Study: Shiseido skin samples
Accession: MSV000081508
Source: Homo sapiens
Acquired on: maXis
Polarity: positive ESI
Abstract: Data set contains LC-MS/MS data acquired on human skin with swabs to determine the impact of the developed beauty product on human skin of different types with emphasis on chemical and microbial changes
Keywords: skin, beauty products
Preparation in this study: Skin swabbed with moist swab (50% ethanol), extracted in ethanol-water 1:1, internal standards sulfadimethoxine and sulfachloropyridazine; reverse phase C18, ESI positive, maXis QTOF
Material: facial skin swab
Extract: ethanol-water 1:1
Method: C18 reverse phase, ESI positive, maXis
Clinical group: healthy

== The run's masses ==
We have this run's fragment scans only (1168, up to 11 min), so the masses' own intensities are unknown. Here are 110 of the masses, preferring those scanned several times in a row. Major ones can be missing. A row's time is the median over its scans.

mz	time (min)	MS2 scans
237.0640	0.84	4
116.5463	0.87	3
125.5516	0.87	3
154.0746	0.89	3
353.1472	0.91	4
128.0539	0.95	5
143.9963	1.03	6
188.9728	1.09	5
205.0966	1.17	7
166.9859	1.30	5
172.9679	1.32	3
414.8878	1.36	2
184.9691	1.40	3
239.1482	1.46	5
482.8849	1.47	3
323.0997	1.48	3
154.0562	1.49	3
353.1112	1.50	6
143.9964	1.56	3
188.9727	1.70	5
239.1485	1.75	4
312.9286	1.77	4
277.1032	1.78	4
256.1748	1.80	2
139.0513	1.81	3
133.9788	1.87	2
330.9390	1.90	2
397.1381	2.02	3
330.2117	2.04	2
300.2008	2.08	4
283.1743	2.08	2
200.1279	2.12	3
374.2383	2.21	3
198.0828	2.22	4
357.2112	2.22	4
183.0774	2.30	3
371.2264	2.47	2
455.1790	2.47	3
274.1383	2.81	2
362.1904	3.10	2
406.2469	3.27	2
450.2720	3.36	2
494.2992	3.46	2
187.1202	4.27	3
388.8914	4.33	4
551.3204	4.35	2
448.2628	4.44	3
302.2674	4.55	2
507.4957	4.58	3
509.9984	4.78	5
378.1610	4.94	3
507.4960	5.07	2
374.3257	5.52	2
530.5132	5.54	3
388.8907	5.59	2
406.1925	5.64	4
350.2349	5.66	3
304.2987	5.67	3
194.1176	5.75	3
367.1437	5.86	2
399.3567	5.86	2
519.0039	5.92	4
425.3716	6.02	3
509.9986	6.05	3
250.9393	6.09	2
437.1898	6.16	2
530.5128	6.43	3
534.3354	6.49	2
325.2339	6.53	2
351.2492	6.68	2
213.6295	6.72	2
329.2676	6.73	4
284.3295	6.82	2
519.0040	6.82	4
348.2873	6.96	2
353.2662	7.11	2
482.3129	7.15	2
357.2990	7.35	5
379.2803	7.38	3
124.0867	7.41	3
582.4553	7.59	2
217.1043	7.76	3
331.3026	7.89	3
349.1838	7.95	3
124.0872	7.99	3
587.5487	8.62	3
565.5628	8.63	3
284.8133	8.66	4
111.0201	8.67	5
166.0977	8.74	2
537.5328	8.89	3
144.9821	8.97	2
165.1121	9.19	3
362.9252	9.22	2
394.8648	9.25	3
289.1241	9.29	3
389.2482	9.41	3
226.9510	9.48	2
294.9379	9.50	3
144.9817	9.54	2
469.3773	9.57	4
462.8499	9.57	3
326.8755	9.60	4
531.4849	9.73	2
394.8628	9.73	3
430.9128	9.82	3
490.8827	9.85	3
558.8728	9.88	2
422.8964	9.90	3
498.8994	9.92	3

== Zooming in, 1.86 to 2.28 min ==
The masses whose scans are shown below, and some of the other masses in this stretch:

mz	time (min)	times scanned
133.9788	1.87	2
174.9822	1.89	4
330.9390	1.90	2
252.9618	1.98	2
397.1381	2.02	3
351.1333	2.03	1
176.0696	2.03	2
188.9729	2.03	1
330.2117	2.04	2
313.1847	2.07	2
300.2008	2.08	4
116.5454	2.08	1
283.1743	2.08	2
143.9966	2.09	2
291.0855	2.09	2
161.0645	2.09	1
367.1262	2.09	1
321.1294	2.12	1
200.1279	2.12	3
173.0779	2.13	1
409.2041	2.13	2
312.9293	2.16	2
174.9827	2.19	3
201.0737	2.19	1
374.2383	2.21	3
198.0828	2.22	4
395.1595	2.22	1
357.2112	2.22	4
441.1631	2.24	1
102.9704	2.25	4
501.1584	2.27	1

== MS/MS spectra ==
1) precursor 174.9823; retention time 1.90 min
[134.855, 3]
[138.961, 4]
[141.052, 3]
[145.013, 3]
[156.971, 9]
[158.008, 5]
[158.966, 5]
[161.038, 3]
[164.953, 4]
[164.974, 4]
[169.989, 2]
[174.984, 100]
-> Reads as inorganic or metal-containing ion. This scan alone may not settle the call.

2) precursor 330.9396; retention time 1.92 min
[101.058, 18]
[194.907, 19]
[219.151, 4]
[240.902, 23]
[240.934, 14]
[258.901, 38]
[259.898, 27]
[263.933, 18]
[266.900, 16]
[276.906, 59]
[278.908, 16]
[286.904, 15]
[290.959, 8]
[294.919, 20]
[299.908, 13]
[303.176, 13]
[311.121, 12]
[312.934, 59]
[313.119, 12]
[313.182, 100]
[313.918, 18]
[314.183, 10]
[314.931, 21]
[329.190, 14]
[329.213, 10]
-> Precursor loses 2 H2O to 294.919, 3 H2O to 276.906. No confident formula. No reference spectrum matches.

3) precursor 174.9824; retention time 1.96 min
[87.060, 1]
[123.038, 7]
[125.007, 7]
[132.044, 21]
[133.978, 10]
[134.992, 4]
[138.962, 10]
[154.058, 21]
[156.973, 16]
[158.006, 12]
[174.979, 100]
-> Likely iron adduct ion: FeC6H8ONa+. This scan alone may not settle the call.

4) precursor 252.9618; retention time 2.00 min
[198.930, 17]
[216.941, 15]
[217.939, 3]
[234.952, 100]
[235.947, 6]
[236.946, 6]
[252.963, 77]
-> Reads as inorganic or metal-containing ion.

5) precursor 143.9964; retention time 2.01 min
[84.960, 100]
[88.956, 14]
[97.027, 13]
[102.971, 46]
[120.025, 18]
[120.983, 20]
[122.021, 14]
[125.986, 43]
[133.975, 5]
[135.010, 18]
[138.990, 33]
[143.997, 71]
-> Reads as inorganic or metal-containing ion.

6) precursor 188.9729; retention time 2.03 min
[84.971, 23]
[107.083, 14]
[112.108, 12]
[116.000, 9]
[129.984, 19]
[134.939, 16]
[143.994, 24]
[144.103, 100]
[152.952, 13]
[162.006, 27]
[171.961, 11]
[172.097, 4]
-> Reads as inorganic or metal-containing ion. This scan alone may not settle the call.

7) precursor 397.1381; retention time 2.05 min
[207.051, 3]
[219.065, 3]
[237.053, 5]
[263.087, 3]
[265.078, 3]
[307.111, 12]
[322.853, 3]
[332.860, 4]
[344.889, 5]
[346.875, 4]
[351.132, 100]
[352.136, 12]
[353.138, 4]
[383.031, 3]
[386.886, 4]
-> Precursor loses CH2O2 to 351.132. Ranked ion formulas (unconfirmed): C16H21N4O8+ 0.09. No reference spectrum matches.

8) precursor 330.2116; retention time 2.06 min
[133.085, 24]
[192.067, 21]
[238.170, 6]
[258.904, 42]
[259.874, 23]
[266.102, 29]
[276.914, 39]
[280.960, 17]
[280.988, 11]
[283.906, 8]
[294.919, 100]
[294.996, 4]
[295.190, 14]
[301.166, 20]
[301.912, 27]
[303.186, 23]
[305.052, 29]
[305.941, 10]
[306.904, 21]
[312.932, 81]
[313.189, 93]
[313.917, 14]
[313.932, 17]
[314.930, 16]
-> Tentative composition C13H32NO8+. This ion alone may not settle the call. Some main peaks are unassigned, so the spectrum may be mixed.

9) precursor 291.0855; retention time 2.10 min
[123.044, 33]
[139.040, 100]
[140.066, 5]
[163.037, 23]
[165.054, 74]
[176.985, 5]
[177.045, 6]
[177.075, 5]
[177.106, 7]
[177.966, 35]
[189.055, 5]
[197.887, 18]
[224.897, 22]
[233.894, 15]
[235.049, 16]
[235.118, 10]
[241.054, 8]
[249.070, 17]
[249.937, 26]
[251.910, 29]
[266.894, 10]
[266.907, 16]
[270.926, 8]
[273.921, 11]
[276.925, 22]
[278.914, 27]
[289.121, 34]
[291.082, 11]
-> Likely formula C15H14O6 ([M+H]+, ion C15H15O6+). Some main peaks are unassigned, so the spectrum may be mixed.

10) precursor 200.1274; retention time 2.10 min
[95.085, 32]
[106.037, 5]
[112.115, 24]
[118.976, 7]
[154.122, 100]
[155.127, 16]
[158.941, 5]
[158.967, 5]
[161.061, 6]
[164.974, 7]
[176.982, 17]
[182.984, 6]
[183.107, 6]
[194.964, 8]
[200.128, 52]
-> Likely formula C10H17NO3 ([M+H]+, ion C10H18NO3+). This scan alone may not settle the call.
Chance of each structure for C10H17NO3 [M+H]+:
- 1-acetamido-4-methylcyclohexane-1-carboxylic acid, CC(=O)NC1(C(=O)O)CCC(C)CC1 (0.13)
- not listed (0.87)
Peak formulas, by exact mass:
- 95.085 C7H11+ (C3H7NO3 lost)
- 154.122 C9H16NO+ (CH2O2 lost)
- 200.128 precursor

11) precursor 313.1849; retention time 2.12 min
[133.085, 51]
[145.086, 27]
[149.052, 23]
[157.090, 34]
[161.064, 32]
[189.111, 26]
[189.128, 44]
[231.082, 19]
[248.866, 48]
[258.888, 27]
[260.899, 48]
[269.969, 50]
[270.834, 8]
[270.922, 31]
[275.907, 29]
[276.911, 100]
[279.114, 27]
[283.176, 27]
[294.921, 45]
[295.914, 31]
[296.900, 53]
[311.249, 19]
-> Ion formula C13H29O8+; adduct and structure open. This scan alone may not settle the call. Some main peaks are unassigned, so the spectrum may be mixed.

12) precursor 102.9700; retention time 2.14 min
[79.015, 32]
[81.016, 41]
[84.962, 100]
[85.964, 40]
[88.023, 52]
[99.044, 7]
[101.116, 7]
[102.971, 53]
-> Reads as inorganic or metal-containing ion. This scan alone may not settle the call.

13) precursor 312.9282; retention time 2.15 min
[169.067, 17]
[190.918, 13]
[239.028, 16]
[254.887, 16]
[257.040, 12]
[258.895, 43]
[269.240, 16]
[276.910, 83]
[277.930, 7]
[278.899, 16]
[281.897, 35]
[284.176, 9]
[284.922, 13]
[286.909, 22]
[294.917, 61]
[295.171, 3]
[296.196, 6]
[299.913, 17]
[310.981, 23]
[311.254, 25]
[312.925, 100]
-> Precursor loses H2O to 294.917, 3 H2O to 258.895. No confident formula. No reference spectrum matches.

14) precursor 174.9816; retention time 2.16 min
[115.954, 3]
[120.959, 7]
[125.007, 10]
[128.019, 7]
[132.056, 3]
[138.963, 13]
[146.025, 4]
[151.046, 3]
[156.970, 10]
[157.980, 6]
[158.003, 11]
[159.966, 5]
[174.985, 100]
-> Reads as inorganic or metal-containing ion. This scan alone may not settle the call.

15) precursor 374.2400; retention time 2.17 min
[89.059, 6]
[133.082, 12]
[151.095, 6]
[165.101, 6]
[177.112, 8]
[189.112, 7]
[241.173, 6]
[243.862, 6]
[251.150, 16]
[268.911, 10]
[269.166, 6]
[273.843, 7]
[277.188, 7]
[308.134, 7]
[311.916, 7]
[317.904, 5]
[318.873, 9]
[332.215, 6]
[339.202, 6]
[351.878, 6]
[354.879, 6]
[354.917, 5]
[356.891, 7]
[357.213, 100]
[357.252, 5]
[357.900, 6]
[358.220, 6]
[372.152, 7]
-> Likely formula C15H32O9 ([M+NH4]+, ion C15H36NO9+). This scan alone may not settle the call.
Chance of each structure for C15H32O9 [M+NH4]+:
- OCCOCCOCCOCCOCC(O)COCCOCCO (in silico) (0.05)
- 1,3-bis[2-[2-(2-hydroxyethoxy)ethoxy]ethoxy]propan-2-ol, OCCOCCOCCOCC(O)COCCOCCOCCO (0.05)
- OCCOCCOCCOCCOCCOCC(O)COCCO (in silico) (0.03)
- not listed (0.87)
Peak formulas, by exact mass:
- 89.059 C4H9O2+
- 151.095 C6H15O4+
- 177.112 C8H17O4+
- 189.112 C9H17O4+
- 339.202 C15H31O8+ (H2O + NH3 lost)
- 357.213 C15H33O9+ (NH3 lost)

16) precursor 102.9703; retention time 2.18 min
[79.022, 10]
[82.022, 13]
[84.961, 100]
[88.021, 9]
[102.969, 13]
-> Reads as inorganic or metal-containing ion. This scan alone may not settle the call.

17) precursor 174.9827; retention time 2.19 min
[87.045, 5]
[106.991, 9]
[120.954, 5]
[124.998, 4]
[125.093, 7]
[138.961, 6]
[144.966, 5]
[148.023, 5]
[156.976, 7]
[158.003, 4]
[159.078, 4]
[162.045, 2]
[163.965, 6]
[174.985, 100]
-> Reads as inorganic or metal-containing ion. This scan alone may not settle the call.

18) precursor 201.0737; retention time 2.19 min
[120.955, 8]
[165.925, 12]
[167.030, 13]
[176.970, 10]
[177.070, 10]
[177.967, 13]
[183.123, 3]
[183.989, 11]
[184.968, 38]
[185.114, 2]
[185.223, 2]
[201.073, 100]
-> Reads as inorganic or metal-containing ion. This scan alone may not settle the call.

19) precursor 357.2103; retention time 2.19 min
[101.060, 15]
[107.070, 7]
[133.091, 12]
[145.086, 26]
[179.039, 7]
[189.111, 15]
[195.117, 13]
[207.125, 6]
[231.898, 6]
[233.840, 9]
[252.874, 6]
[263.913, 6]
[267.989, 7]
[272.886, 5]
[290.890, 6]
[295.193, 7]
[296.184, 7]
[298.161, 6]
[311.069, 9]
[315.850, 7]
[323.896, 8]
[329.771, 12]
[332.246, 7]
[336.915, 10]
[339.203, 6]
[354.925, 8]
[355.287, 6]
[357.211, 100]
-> Appears at about the same time as scan 15, and together they fit one molecule, C15H32O9, as [M+NH4]+ there and [M+H]+ here. The ion is then C15H33O9+.

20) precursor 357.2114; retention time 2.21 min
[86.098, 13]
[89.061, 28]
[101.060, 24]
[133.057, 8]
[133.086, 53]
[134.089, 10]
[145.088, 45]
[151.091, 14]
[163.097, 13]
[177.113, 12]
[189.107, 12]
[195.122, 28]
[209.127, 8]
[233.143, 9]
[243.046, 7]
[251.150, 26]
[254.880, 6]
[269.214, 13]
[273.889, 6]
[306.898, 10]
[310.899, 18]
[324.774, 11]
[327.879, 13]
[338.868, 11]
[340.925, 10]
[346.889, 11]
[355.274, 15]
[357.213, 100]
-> Elutes with scan 15, and together they fit one molecule, C15H32O9, as [M+NH4]+ there and [M+H]+ here. Without that clue: Fragments with one fitting formula: 89.061 C4H9O2+, 86.098 C5H12N+. No confident formula. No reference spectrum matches.

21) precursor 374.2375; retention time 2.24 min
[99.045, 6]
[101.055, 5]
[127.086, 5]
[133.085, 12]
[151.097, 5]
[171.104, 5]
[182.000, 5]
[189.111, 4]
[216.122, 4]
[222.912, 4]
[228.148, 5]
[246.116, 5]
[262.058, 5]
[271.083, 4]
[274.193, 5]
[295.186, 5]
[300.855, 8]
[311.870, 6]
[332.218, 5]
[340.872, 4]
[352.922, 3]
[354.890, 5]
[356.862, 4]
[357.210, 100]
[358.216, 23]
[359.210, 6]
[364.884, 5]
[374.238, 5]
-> Likely formula C15H32O9 ([M+NH4]+, ion C15H36NO9+). Class: Glycerolipids. This scan alone may not settle the call.
Chance of each structure for C15H32O9 [M+NH4]+:
- OCCOCCOCCOCCOCC(O)COCCOCCO (in silico) (0.05)
- 1,3-bis[2-[2-(2-hydroxyethoxy)ethoxy]ethoxy]propan-2-ol, OCCOCCOCCOCC(O)COCCOCCOCCO (0.05)
- OCCOCCOCCOCCOCCOCC(O)COCCO (in silico) (0.03)
- not listed (0.87)
Peak formulas, by exact mass:
- 99.045 C5H7O2+
- 133.085 C6H13O3+
- 151.097 C6H15O4+
- 357.210 C15H33O9+ (NH3 lost)
- 374.238 precursor

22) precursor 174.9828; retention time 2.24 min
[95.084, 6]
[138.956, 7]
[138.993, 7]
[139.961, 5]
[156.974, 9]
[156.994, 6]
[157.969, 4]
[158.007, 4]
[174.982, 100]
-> Reads as inorganic or metal-containing ion. This scan alone may not settle the call.

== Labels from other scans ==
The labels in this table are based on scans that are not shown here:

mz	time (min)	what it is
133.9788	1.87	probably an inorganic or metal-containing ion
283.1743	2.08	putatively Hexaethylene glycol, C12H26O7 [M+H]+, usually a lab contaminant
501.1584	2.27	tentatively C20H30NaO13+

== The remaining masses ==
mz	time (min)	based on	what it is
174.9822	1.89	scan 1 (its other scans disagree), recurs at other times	probably an inorganic or metal-containing ion (perhaps background, or a peak's tail)
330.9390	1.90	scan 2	no label
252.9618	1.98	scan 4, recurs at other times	probably an inorganic or metal-containing ion (perhaps background, or a peak's tail)
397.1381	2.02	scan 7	no label
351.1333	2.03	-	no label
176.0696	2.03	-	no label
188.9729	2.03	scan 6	probably an inorganic or metal-containing ion
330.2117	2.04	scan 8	tentatively C13H32NO8+ (the spectrum may be mixed)
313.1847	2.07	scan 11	probably C13H29O8+ (the spectrum may be mixed)
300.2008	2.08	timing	probably [M+NH4]+ of the molecule that gives 283.1743 (putatively Hexaethylene glycol), usually a lab contaminant
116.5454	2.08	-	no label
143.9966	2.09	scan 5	probably an inorganic or metal-containing ion
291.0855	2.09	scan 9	probably C15H14O6 [M+H]+ (the spectrum may be mixed)
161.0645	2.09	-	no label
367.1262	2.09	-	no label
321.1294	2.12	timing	probably [M+K]+ of the molecule that gives 283.1743 (putatively Hexaethylene glycol), usually a lab contaminant
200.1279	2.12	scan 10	probably C10H17NO3 [M+H]+
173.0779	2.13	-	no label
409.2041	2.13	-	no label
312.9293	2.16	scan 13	no label
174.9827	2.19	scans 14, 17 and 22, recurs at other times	probably an inorganic or metal-containing ion (perhaps background, or a peak's tail)
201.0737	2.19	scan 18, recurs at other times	probably an inorganic or metal-containing ion (perhaps background, or a peak's tail)
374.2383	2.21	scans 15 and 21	probably C15H32O9 [M+NH4]+
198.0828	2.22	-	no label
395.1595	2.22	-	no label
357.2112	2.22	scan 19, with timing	probably [M+H]+ of the molecule that gives 374.2383 (C15H32O9)
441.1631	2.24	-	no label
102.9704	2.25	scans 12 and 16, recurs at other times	probably an inorganic or metal-containing ion (perhaps background, or a peak's tail)

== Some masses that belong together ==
- At 2.08 min, 3 masses probably come from one molecule, putatively Hexaethylene glycol (C12H26O7), usually a lab contaminant: 283.1743 [M+H]+, 300.2008 [M+NH4]+ and 321.1294 [M+K]+.
- At 2.21 min, 2 masses probably come from one molecule, C15H32O9: 374.2383 [M+NH4]+ and 357.2112 [M+H]+.